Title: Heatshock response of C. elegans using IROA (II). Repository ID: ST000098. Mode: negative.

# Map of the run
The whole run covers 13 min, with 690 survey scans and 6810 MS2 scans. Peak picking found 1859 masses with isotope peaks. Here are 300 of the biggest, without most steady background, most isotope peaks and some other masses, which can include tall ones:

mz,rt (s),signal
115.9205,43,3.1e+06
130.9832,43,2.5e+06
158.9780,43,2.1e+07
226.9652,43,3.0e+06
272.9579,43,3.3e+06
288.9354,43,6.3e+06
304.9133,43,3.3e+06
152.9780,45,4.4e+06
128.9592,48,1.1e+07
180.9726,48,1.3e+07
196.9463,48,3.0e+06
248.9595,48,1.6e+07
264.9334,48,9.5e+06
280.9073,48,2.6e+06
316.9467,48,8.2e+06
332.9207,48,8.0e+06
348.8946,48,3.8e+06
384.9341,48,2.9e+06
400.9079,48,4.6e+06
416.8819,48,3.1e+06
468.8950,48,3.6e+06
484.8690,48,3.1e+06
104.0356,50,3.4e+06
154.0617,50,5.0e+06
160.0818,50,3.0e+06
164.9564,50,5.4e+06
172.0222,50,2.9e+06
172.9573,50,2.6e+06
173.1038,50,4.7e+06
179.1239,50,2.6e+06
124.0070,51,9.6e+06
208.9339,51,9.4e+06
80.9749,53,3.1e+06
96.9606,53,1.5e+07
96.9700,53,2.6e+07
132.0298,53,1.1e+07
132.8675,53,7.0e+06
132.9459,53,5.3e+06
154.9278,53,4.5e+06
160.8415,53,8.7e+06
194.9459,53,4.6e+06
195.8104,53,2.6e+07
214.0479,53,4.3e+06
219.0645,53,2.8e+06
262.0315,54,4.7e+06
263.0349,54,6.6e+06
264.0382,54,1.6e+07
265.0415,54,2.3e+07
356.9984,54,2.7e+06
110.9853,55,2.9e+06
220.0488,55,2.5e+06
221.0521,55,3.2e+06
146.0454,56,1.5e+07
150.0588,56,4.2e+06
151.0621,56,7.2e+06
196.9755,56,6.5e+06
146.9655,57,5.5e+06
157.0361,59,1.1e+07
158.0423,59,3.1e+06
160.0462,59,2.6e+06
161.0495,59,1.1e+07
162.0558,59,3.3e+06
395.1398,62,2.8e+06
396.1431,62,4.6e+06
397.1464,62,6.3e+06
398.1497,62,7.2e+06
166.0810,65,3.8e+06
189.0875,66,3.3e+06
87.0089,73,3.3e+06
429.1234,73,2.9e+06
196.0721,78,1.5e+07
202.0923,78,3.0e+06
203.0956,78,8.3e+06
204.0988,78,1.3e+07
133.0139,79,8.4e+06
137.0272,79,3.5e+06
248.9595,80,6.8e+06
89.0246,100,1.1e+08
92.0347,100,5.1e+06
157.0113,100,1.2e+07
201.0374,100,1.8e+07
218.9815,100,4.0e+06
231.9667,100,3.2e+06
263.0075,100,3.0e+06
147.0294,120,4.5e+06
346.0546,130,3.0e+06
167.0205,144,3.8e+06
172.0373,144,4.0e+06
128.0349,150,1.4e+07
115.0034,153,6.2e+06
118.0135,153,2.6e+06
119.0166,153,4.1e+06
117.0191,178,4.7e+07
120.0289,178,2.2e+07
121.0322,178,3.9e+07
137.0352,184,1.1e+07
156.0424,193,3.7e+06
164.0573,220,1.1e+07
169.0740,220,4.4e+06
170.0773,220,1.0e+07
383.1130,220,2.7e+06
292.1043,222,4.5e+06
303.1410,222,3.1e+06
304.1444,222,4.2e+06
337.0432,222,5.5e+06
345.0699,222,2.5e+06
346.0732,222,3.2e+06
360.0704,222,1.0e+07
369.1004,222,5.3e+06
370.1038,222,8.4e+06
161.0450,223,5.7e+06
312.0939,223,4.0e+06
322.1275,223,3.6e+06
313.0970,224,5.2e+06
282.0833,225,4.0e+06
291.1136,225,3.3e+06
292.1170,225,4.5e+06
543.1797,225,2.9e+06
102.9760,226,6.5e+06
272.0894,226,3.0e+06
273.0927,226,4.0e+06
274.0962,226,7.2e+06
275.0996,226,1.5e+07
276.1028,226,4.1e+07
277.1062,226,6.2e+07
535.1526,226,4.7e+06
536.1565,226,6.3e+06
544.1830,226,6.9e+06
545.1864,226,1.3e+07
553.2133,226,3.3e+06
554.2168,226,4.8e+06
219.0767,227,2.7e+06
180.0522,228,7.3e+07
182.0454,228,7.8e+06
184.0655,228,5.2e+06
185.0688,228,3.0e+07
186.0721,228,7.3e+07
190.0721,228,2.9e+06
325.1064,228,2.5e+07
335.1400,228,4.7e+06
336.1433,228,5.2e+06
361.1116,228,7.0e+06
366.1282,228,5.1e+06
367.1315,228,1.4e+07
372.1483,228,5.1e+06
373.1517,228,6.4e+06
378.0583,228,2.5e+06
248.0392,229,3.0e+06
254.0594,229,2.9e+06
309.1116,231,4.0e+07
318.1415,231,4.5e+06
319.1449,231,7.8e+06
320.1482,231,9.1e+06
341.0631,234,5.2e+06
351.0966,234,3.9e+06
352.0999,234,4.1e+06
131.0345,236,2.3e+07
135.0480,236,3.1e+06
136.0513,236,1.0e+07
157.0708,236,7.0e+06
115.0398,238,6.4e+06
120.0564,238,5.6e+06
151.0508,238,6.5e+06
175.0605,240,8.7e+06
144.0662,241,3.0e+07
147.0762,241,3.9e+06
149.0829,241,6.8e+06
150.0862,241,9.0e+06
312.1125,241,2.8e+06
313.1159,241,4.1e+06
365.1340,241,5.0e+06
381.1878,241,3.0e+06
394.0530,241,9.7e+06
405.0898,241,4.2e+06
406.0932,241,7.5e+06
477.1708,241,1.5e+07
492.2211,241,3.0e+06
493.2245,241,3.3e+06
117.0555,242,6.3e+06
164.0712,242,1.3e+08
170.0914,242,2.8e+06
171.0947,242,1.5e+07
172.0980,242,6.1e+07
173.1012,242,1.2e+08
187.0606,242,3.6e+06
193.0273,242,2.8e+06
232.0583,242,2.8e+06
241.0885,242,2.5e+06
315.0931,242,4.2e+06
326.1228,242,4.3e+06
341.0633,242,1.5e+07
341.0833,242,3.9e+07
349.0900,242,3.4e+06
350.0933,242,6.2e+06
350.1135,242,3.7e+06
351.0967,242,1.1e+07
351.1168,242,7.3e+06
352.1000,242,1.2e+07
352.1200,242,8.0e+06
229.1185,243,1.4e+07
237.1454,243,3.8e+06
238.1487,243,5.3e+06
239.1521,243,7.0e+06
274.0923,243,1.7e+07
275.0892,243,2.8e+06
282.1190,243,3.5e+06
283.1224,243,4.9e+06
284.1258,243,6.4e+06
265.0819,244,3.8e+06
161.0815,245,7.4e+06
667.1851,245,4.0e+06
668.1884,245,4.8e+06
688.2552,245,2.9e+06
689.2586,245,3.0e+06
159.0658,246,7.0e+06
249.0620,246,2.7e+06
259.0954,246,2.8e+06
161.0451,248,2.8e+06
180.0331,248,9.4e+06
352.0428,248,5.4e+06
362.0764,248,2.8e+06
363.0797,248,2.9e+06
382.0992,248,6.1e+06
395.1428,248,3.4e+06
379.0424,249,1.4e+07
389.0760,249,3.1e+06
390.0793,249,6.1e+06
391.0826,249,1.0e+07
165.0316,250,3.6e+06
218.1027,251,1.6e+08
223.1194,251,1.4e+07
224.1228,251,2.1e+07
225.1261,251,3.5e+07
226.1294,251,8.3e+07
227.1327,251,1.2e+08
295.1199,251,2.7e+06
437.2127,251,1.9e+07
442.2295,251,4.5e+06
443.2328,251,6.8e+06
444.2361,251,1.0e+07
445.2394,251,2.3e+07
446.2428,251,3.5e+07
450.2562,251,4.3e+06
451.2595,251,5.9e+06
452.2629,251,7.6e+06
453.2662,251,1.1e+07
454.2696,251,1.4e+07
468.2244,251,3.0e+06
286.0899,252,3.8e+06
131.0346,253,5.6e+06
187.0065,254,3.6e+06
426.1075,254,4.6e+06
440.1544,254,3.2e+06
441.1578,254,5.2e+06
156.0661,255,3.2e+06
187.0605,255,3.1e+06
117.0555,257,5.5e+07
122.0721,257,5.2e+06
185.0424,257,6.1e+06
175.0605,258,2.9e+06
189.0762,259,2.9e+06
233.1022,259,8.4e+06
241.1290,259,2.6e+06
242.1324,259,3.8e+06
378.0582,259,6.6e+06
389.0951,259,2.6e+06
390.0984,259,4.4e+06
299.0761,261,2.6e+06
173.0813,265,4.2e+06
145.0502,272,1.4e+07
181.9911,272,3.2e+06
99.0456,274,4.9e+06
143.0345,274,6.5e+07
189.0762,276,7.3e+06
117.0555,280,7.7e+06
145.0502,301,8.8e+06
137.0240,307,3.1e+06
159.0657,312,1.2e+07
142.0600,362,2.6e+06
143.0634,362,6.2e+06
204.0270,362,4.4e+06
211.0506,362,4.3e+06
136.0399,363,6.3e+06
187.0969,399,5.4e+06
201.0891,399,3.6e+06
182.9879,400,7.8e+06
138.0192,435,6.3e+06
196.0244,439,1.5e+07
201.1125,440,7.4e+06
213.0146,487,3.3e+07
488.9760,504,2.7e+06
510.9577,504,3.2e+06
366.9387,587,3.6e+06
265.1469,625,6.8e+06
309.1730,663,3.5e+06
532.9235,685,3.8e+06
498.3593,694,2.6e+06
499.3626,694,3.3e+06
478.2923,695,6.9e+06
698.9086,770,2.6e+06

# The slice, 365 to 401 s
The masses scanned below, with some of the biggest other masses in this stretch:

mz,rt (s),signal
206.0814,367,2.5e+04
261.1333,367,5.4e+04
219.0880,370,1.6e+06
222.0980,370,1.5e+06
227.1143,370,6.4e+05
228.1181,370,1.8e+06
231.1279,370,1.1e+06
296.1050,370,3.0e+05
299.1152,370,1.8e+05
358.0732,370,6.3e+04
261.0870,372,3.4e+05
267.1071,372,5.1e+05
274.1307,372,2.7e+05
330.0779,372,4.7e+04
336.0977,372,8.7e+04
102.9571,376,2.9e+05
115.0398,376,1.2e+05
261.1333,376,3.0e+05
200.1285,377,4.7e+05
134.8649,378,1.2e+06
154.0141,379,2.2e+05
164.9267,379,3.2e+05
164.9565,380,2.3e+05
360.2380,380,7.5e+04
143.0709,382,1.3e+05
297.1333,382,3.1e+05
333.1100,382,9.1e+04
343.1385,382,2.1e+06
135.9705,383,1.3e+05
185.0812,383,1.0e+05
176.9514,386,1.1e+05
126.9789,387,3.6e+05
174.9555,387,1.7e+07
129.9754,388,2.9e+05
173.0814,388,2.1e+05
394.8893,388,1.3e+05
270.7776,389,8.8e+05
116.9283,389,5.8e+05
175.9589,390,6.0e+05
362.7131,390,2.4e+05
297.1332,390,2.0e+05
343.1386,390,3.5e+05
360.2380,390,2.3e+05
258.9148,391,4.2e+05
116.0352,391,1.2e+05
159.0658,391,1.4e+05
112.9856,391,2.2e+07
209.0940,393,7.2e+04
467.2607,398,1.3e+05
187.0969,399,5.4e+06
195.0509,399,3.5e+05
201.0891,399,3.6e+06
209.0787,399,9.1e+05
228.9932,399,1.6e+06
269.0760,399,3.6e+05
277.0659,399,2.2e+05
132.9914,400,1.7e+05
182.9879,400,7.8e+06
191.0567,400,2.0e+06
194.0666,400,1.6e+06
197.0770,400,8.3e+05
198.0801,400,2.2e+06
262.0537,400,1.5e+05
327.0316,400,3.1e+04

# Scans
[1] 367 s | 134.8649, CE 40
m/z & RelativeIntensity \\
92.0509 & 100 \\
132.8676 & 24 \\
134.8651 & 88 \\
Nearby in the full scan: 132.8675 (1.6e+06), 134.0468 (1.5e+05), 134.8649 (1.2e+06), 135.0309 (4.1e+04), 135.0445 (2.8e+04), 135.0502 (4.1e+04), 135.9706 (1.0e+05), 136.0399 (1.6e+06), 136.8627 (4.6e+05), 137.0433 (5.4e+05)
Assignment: Likely inorganic or metal-containing ion. A better scan would help confirm this. Confidence 0.78.

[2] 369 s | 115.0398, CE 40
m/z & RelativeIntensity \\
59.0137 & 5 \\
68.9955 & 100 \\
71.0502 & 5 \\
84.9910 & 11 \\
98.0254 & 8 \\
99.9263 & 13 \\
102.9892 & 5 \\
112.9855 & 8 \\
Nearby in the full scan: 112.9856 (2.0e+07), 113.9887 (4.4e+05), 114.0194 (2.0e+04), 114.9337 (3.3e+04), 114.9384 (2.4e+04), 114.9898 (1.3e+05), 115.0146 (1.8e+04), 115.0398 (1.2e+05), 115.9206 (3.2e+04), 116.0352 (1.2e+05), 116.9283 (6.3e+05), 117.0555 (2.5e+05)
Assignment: Tentative composition C5H7O3-. This ion alone may not settle the call. Some main peaks are unassigned, so the spectrum may be mixed. The spectrum may be mixed.

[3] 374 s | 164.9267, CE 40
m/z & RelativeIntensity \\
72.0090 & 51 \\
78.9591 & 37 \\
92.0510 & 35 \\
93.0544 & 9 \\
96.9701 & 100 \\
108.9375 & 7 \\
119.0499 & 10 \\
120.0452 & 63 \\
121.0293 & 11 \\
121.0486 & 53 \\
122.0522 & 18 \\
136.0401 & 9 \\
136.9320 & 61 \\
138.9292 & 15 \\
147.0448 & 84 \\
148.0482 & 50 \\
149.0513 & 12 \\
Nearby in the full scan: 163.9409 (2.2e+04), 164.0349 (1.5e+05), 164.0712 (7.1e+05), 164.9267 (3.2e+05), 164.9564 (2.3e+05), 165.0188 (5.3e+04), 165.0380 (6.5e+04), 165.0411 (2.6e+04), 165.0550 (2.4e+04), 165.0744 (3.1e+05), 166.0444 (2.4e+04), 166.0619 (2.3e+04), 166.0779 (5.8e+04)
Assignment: Mass differences fit CO to 136.9320. The spectrum may be mixed.

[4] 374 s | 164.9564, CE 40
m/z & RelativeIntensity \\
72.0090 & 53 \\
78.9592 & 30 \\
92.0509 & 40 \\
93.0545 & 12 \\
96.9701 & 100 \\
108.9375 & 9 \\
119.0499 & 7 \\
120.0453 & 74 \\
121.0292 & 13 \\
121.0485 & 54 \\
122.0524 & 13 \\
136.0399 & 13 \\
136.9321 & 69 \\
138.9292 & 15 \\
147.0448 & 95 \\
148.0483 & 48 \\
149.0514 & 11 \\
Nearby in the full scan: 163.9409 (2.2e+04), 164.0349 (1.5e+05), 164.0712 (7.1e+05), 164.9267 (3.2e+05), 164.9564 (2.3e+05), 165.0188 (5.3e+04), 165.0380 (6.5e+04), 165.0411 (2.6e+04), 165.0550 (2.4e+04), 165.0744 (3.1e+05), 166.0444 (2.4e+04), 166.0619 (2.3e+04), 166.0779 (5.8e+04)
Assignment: No annotation. The spectrum may be mixed.

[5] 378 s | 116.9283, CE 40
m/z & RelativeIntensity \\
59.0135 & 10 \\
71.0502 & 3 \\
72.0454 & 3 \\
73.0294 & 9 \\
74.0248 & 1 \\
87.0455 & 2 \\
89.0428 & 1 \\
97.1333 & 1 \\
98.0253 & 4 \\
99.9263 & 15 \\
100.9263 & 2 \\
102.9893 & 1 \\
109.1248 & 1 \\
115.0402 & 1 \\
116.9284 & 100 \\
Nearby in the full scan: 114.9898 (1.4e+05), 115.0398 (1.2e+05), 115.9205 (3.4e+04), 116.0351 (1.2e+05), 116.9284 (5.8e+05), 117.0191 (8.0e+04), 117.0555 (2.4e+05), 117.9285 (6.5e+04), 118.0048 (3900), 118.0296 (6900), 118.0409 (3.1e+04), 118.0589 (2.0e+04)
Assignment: Unassigned.

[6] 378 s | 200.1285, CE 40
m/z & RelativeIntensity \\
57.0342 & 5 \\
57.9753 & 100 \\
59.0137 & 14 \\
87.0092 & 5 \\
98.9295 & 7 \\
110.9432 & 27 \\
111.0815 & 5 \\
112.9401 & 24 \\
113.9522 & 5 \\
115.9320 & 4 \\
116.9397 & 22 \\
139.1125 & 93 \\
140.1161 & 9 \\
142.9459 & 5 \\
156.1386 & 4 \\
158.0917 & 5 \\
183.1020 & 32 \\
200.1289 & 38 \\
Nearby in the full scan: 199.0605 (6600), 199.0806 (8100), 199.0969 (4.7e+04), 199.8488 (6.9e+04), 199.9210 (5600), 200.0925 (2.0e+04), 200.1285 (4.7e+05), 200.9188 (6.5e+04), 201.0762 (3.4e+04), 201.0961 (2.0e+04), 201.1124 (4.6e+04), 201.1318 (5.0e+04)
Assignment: Ion formula C10H18NO3-; adduct and structure open.

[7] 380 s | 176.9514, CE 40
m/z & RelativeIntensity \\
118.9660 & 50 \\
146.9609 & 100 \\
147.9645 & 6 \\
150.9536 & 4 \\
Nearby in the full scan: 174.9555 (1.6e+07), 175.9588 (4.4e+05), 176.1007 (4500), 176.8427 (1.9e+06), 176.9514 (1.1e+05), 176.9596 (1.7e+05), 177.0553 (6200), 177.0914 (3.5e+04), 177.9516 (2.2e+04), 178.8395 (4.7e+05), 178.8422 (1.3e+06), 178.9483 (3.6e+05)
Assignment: Likely inorganic or metal-containing ion. Confidence 0.80. The spectrum may be mixed.

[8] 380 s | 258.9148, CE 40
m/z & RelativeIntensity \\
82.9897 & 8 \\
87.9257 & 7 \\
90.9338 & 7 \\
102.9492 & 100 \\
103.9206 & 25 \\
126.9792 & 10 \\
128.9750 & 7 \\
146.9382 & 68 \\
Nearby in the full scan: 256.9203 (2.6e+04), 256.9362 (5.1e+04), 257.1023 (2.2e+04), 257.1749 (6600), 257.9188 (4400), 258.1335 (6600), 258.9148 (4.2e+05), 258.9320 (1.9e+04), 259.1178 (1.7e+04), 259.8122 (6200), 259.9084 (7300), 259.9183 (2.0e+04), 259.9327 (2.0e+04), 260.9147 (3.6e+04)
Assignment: Likely inorganic or metal-containing ion. Confidence 0.80.

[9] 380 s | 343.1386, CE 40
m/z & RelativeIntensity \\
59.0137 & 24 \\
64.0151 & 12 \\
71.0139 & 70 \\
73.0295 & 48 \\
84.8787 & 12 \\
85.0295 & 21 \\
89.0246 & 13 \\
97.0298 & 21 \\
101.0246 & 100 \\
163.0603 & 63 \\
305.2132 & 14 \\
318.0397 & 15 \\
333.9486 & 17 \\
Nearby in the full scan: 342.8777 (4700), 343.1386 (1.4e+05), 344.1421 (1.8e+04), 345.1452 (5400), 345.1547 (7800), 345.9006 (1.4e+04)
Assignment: Ion formula C16H23O8-; adduct and structure open. Confidence 1.00.

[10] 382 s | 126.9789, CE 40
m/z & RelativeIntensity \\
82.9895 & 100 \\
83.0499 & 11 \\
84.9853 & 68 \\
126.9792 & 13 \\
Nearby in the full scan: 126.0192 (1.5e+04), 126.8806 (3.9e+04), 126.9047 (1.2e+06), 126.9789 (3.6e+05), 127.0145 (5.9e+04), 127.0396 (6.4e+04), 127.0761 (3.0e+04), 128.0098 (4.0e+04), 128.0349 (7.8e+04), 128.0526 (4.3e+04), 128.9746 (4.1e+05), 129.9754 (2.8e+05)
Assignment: Mass differences fit CO2 to 82.9895. The spectrum may be mixed.

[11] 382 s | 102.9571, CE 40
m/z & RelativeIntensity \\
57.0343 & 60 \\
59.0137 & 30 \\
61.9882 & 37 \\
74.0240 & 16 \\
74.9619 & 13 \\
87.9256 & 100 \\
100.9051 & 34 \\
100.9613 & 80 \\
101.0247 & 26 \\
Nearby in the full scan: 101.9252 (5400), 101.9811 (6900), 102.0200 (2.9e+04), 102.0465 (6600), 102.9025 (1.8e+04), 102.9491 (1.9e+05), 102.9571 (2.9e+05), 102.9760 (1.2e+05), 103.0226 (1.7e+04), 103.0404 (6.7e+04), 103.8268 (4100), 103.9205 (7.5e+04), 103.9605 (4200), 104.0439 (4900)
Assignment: Unassigned. The spectrum may be mixed.

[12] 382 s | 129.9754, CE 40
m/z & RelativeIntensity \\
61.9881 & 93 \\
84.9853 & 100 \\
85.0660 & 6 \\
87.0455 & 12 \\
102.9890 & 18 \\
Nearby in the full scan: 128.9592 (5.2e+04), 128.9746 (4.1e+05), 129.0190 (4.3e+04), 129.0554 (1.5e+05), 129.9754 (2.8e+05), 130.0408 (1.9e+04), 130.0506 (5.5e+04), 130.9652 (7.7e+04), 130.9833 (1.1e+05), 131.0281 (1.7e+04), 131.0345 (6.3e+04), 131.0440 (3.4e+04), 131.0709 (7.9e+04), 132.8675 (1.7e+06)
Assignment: No confident match or formula.

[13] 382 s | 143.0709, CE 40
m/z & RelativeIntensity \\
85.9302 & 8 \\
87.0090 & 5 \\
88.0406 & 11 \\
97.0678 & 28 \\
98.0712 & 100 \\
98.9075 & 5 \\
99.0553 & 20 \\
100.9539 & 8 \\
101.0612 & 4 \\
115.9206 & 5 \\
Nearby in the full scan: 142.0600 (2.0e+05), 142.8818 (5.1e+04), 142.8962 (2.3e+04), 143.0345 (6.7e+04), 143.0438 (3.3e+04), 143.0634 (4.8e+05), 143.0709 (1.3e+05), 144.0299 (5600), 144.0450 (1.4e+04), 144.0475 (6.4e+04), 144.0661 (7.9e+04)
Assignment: Ion formula C7H11O3-; adduct and structure open. Some main peaks are unassigned, so the spectrum may be mixed. The spectrum may be mixed.

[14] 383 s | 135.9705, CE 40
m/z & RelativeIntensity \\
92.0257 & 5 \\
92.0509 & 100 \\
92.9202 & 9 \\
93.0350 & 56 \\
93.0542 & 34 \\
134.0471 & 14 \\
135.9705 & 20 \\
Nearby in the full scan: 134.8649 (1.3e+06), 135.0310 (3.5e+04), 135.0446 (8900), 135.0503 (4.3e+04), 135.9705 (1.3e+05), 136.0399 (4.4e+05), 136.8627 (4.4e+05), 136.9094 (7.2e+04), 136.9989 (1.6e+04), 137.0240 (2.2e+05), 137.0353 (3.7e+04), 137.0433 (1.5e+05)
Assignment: Tentative composition C2H2NO4S-. The call may need more than this one scan. The spectrum may be mixed.

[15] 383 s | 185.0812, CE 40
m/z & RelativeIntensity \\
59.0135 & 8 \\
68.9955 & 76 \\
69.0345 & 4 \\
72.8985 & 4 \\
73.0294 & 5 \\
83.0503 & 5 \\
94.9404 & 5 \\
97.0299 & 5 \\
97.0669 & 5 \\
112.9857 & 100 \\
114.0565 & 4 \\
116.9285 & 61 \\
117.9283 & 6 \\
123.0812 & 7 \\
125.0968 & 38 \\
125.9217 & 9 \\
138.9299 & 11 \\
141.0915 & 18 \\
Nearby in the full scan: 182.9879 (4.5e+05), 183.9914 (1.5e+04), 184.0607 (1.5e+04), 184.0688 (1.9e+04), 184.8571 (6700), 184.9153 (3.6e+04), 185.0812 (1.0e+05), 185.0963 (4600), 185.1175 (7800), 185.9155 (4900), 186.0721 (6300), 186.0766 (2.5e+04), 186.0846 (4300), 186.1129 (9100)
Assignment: Ion formula C9H13O4-; adduct and structure open. A better scan would help confirm this. Some main peaks are unassigned, so the spectrum may be mixed.

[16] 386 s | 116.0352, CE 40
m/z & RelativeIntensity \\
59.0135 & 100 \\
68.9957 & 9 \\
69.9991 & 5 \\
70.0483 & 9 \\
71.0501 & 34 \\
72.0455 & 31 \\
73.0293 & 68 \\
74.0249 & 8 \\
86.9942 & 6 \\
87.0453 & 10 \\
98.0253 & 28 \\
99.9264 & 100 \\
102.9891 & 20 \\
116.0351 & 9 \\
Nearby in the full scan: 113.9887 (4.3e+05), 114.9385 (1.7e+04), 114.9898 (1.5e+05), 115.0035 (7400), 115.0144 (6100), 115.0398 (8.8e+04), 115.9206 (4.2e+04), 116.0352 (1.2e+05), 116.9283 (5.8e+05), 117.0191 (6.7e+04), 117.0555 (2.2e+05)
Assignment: Ion C4H6NO3-, likely [M-H]- of C4H7NO3; structure open. Confidence 0.86.
Chance of each structure for C4H7NO3 [M-H]-:
- Succinamic acid, NC(=O)CCC(=O)O (0.30)
- 4-hydroxy-5-methyl-1,3-oxazolidin-2-one, CC1OC(=O)NC1O (0.05)
- something else (0.65)

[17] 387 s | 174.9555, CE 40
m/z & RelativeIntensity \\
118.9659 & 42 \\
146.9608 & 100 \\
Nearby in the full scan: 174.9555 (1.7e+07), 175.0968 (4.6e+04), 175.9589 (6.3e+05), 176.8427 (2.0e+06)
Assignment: Likely inorganic or metal-containing ion. Confidence 0.80.

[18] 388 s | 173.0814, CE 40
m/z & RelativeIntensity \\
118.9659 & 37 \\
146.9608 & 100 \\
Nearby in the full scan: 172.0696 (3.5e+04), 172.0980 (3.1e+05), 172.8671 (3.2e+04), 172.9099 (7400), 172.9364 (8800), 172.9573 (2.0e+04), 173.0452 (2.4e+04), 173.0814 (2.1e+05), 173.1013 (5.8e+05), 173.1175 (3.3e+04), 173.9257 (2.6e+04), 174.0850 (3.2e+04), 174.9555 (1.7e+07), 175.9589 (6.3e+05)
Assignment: Tentative composition C8H13O4-. A better scan would help confirm this. Some main peaks are unassigned, so the spectrum may be mixed. The spectrum may be mixed.

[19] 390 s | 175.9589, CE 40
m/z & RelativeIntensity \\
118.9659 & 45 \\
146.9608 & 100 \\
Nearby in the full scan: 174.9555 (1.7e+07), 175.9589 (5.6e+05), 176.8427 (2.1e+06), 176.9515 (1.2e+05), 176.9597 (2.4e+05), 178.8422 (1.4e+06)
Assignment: Likely inorganic or metal-containing ion. Confidence 0.80.

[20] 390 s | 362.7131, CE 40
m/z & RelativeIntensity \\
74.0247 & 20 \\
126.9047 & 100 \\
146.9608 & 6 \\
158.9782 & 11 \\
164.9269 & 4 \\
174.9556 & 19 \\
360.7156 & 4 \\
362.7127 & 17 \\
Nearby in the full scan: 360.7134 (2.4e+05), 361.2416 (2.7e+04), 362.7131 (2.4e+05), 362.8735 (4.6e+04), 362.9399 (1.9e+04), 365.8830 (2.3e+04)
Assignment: Likely inorganic or metal-containing ion. Confidence 0.80.

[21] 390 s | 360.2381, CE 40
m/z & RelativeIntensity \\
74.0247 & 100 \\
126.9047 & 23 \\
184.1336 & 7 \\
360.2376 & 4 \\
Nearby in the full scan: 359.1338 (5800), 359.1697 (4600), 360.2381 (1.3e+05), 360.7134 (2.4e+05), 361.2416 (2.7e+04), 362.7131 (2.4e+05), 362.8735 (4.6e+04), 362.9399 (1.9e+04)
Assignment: Ion C18H34NO6-, likely [M-H]- of C18H35NO6; structure open. Confidence 0.85. The spectrum may be mixed.
Chance of each structure for C18H35NO6 [M-H]-:
- O=C(O)CNC(=O)CCCCCCCC(O)C(O)CCCCCCO (in silico) (0.15)
- CCCCCCC(O)CC(O)C(O)CCCCCC(=O)NCC(=O)O (in silico) (0.04)
- something else (0.81)

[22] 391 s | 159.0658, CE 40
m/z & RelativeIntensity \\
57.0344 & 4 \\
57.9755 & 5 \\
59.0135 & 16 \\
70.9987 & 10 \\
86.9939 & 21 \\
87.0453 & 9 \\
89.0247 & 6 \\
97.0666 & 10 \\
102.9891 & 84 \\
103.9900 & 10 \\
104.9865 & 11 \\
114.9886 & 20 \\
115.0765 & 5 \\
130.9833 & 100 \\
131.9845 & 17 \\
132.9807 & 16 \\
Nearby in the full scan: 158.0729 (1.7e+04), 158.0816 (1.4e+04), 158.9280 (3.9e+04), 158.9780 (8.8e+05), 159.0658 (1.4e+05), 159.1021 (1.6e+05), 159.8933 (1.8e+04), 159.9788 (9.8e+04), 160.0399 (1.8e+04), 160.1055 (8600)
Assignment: Tentative composition C7H11O4-. The call may need more than this one scan. Some main peaks are unassigned, so the spectrum may be mixed. The spectrum may be mixed.

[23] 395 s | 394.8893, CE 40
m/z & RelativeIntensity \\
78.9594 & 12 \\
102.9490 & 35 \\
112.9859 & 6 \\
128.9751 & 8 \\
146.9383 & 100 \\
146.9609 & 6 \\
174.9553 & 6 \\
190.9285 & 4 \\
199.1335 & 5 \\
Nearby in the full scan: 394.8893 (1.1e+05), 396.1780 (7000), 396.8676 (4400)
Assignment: Likely inorganic or metal-containing ion. Confidence 0.80.

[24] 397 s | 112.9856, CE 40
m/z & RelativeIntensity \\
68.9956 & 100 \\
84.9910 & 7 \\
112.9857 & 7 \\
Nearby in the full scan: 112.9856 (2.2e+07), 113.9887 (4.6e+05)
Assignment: Ion formula C2F3O2-; adduct and structure open. May be an in-source fragment. Confidence 0.97.

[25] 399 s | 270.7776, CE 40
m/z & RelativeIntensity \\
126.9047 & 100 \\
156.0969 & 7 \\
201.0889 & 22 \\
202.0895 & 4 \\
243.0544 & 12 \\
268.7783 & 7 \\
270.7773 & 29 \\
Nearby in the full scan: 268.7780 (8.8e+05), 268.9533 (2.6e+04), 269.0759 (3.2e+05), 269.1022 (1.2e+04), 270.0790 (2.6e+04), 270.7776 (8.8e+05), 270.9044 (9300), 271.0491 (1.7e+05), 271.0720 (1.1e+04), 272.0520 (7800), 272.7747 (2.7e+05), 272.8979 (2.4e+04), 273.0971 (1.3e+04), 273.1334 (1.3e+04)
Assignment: Likely inorganic or metal-containing ion. Confidence 0.80.

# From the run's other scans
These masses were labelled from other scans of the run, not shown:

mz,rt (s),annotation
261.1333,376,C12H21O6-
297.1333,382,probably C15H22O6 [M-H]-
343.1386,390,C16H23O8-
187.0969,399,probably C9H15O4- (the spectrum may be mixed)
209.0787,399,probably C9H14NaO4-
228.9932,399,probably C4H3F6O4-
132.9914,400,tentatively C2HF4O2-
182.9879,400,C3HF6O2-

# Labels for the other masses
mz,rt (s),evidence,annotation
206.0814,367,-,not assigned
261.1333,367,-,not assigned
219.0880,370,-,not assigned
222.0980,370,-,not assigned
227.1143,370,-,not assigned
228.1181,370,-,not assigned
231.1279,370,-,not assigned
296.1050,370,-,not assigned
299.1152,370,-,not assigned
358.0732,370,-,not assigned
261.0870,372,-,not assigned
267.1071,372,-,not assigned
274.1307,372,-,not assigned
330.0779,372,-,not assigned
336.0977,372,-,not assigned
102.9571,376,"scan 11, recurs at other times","not assigned (perhaps background, or a peak's tail)"
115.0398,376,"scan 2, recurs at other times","tentatively C5H7O3- (the spectrum may be mixed) (perhaps background, or a peak's tail)"
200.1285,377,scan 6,probably C10H18NO3-
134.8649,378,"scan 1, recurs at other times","probably an inorganic or metal-containing ion (perhaps background, or a peak's tail)"
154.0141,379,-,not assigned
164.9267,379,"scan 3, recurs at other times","not assigned (perhaps background, or a peak's tail)"
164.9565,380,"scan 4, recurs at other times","not assigned (perhaps background, or a peak's tail)"
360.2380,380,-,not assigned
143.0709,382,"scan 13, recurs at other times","probably C7H11O3- (the spectrum may be mixed) (perhaps background, or a peak's tail)"
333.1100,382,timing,probably [M+Cl]- of the molecule that gives 297.1333 (C15H22O6)
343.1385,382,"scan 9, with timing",probably [M+HCOO]- of the molecule that gives 297.1333 (C15H22O6)
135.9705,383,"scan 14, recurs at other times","tentatively C2H2NO4S- (the spectrum may be mixed) (perhaps background, or a peak's tail)"
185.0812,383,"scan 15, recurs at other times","probably C9H13O4- (the spectrum may be mixed) (perhaps background, or a peak's tail)"
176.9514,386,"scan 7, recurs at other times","probably an inorganic or metal-containing ion (perhaps background, or a peak's tail)"
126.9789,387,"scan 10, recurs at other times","not assigned (perhaps background, or a peak's tail)"
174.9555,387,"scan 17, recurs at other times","probably an inorganic or metal-containing ion (perhaps background, or a peak's tail)"
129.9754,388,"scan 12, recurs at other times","not assigned (perhaps background, or a peak's tail)"
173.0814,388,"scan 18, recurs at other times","tentatively C8H13O4- (the spectrum may be mixed) (perhaps background, or a peak's tail)"
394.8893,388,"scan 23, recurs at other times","probably an inorganic or metal-containing ion (perhaps background, or a peak's tail)"
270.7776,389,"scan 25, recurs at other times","probably an inorganic or metal-containing ion (perhaps background, or a peak's tail)"
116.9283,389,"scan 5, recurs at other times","not assigned (perhaps background, or a peak's tail)"
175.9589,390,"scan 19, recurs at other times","probably an inorganic or metal-containing ion (perhaps background, or a peak's tail)"
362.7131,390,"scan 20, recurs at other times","probably an inorganic or metal-containing ion (perhaps background, or a peak's tail)"
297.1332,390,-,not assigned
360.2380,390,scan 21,probably C18H35NO6 [M-H]- (the spectrum may be mixed)
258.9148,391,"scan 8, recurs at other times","probably an inorganic or metal-containing ion (perhaps background, or a peak's tail)"
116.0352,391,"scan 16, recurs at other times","probably C4H7NO3 [M-H]- (perhaps background, or a peak's tail)"
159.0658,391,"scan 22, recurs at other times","tentatively C7H11O4- (the spectrum may be mixed) (perhaps background, or a peak's tail)"
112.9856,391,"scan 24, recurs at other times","C2F3O2- (perhaps background, or a peak's tail)"
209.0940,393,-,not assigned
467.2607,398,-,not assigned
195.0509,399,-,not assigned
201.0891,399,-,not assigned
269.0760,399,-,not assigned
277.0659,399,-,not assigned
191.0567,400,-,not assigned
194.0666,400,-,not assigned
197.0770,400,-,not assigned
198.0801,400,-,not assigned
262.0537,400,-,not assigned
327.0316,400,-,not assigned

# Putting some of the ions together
- At 382 s, 3 masses probably come from one molecule, C15H22O6: 297.1333 [M-H]-, 343.1385 [M+HCOO]- and 333.1100 [M+Cl]-.